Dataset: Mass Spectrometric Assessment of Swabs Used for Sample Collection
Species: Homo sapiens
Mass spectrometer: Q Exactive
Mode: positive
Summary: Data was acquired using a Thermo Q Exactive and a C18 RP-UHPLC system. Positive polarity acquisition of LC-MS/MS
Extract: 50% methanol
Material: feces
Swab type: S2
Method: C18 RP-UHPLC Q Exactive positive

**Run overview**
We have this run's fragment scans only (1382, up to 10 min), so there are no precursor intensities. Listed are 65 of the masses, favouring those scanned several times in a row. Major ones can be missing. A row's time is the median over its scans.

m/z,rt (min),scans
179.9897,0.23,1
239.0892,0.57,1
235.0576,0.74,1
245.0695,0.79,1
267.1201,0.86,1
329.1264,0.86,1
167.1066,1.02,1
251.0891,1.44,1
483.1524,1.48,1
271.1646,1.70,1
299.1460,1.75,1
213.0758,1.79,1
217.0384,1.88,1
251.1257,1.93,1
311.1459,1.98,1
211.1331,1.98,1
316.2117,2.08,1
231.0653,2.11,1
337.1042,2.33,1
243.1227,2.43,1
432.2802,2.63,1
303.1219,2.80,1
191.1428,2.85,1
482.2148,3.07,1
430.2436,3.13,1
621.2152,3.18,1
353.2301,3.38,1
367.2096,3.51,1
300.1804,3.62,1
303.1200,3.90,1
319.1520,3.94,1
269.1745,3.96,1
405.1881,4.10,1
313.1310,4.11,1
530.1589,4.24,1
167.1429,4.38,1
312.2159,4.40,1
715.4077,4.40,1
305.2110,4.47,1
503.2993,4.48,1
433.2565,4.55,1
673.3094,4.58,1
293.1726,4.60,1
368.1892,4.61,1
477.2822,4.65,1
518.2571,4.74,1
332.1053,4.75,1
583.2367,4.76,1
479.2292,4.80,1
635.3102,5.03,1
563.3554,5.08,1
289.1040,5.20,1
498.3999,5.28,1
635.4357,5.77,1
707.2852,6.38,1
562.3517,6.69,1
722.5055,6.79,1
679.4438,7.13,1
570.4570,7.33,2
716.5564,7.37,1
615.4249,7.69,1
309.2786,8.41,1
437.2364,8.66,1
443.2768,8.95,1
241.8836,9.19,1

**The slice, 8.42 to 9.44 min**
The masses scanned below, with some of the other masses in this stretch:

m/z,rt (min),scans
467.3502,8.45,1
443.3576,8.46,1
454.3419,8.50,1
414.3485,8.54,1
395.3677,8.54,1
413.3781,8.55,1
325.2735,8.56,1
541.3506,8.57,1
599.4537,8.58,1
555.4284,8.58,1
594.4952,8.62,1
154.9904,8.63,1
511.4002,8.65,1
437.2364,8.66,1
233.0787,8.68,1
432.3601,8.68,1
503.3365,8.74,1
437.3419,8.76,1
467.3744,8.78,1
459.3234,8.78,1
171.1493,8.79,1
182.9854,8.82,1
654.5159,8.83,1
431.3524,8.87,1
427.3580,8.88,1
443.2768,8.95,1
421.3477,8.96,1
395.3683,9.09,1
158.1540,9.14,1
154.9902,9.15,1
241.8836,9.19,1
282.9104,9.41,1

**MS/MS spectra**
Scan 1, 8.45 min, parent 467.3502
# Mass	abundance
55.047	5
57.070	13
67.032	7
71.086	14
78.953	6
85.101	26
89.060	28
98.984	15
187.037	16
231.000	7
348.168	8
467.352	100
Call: Tentative composition C24H52O6P+. (p = 0.54).
Assigned peaks: 467.352 C24H52O6P+ (precursor); 187.037 C4H12O6P+; 98.984 H4O4P+; 85.101 C6H13+; 71.086 C5H11+; 57.070 C4H9+

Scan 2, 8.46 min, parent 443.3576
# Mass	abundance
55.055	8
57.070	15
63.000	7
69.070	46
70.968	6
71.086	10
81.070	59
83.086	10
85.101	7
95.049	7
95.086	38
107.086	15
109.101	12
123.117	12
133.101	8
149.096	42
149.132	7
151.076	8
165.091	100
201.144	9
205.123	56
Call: Formula candidates: C23H47N4O4+, score 0.10. Low-mass fragments fit 151.076 C9H11O2+, 149.132 C11H17+, 149.096 C10H13O+, 133.101 C10H13+, 123.117 C9H15+, 109.101 C8H13+, 107.086 C8H11+, 95.086 C7H11+, 95.049 C6H7O+, 85.101 C6H13+, 83.086 C6H11+, 81.070 C6H9+, 71.086 C5H11+, 69.070 C5H9+, 57.070 C4H9+, 55.055 C4H7+.

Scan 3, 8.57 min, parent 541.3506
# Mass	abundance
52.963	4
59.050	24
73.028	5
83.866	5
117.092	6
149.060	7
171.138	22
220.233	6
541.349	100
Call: Formula candidates: C33H49O6+, score 0.23; C26H54O9P+, score 0.13. Low-mass fragments fit 171.138 C10H19O2+, 73.028 C3H5O2+, 59.050 C3H7O+.

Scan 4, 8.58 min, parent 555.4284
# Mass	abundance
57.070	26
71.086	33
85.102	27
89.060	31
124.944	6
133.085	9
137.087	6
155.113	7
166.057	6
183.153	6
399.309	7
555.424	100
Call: Low-mass fragments fit 89.060 C4H9O2+, 85.102 C6H13+, 71.086 C5H11+, 57.070 C4H9+. Commonly read as 89.060 (polyethylene glycol unit), though other structures fit.

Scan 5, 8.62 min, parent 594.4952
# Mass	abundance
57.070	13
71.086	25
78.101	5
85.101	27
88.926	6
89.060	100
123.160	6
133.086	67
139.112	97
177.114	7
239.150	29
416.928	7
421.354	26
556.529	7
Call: Formula candidates: C32H68NO8+, score 0.41. Low-mass fragments fit 139.112 C9H15O+, 133.086 C6H13O3+, 89.060 C4H9O2+, 85.101 C6H13+, 71.086 C5H11+, 57.070 C4H9+. Commonly read as 133.086 (polyethylene glycol unit), 89.060 (polyethylene glycol unit), though other structures fit.

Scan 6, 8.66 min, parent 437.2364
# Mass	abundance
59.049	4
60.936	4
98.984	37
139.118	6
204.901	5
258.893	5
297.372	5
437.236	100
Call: Tentatively Nonaethylene glycol, OCCOCCOCCOCCOCCOCCOCCOCCOCCO (C18H38O10, [M+Na]+). Another ion of the same compound would help confirm this. (p = 0.54).
Assigned peaks: 437.236 C18H38NaO10+ (precursor); 59.049 C3H7O+

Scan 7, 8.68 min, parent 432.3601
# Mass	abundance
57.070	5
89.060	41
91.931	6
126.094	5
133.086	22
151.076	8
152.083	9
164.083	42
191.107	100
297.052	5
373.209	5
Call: Low-mass fragments fit 133.086 C6H13O3+, 89.060 C4H9O2+. Commonly read as 133.086 (polyethylene glycol unit), 89.060 (polyethylene glycol unit), though other structures fit.

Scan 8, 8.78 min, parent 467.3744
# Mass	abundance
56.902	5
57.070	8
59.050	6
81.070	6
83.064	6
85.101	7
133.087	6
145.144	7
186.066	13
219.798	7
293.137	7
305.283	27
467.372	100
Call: Tentative composition C28H51O5+. This scan alone may not settle the call.

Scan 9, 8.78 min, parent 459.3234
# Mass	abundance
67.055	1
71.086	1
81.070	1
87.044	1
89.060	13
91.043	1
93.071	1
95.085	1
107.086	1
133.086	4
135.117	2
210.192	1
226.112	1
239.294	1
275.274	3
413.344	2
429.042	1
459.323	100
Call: Tentative composition C30H44NaO2+. Another ion of the same compound would help confirm this. (p = 0.68).
Assigned peaks: 459.323 C30H44NaO2+ (precursor); 275.274 C20H35+; 135.117 C10H15+; 107.086 C8H11+; 95.085 C7H11+; 93.071 C7H9+; 87.044 C4H7O2+; 81.070 C6H9+; 71.086 C5H11+; 67.055 C5H7+

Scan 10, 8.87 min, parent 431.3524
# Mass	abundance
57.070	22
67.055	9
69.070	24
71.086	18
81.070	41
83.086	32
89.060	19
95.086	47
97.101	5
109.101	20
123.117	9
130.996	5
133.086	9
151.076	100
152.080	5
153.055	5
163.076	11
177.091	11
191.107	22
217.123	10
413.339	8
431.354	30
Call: The ion is C28H47O3+. (p = 0.93). Likely class: Prenol lipids. This scan alone may not settle the call.
Assigned peaks: 431.354 C28H47O3+ (precursor); 217.123 C14H17O2+; 191.107 C12H15O2+; 177.091 C11H13O2+; 163.076 C10H11O2+; 153.055 C8H9O3+; 151.076 C9H11O2+; 123.117 C9H15+; 109.101 C8H13+; 97.101 C7H13+; 95.086 C7H11+; 83.086 C6H11+; 81.070 C6H9+; 71.086 C5H11+; 69.070 C5H9+; 67.055 C5H7+; 57.070 C4H9+

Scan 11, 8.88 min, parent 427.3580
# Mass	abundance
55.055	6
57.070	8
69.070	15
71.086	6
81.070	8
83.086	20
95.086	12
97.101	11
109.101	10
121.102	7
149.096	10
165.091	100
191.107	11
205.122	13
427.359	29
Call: [M+H]+ of C29H46O2; a weak lead is CC(C)=CCCC(C)=CCCC(C)CCCC1(C)CCc2c(C)c(O)c(C)c(C)c2O1 or something close to it. (p = 0.51).
Assigned peaks: 427.359 C29H47O2+ (precursor); 205.122 C13H17O2+; 191.107 C12H15O2+; 165.091 C10H13O2+; 149.096 C10H13O+; 121.102 C9H13+; 109.101 C8H13+; 97.101 C7H13+; 95.086 C7H11+; 83.086 C6H11+; 81.070 C6H9+; 71.086 C5H11+; 69.070 C5H9+; 57.070 C4H9+; 55.055 C4H7+
Candidates for C29H46O2 [M+H]+, with the chance of each: 0.30 CC(C)=CCCC(C)=CCCC(C)CCCC1(C)CCc2c(C)c(O)c(C)c(C)c2O1; 0.70 not listed

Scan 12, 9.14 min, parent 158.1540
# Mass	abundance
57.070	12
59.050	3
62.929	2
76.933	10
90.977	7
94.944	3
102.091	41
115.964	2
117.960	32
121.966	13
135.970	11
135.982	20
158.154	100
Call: Ion C9H20NO+, likely [M+H]+ of C9H19NO; structure open.

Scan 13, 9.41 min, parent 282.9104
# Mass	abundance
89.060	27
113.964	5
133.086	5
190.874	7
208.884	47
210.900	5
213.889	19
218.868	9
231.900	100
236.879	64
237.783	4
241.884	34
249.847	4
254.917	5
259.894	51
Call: Likely inorganic or metal-containing ion. (p = 0.80)

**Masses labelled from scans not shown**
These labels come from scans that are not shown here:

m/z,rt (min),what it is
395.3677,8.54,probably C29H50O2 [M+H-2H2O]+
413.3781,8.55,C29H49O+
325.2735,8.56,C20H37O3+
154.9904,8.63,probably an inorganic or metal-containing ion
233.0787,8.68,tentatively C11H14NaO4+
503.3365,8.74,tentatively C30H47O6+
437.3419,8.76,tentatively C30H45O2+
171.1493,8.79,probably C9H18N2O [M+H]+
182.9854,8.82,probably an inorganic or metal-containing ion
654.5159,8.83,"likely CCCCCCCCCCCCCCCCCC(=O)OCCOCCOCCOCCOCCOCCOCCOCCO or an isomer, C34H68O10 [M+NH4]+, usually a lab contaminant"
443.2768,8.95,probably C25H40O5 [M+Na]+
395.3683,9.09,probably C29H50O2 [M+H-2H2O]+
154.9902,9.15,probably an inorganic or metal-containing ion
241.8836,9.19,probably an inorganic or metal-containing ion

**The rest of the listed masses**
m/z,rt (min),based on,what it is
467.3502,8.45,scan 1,tentatively C24H52O6P+
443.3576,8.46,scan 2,unknown
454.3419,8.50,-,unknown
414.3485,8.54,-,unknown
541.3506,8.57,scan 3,unknown
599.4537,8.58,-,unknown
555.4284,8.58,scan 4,unknown
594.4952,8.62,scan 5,unknown
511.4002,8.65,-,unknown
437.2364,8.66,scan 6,"tentatively Nonaethylene glycol, C18H38O10 [M+Na]+, usually a lab contaminant"
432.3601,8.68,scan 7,unknown
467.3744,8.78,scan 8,tentatively C28H51O5+
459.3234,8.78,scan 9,tentatively C30H44NaO2+
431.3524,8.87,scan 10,probably C28H47O3+
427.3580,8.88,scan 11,"tentatively CC(C)=CCCC(C)=CCCC(C)CCCC1(C)CCc2c(C)c(O)c(C)c(C)c2O1 or an isomer, C29H46O2 [M+H]+"
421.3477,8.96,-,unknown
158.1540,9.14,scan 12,probably C9H19NO [M+H]+
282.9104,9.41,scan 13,probably an inorganic or metal-containing ion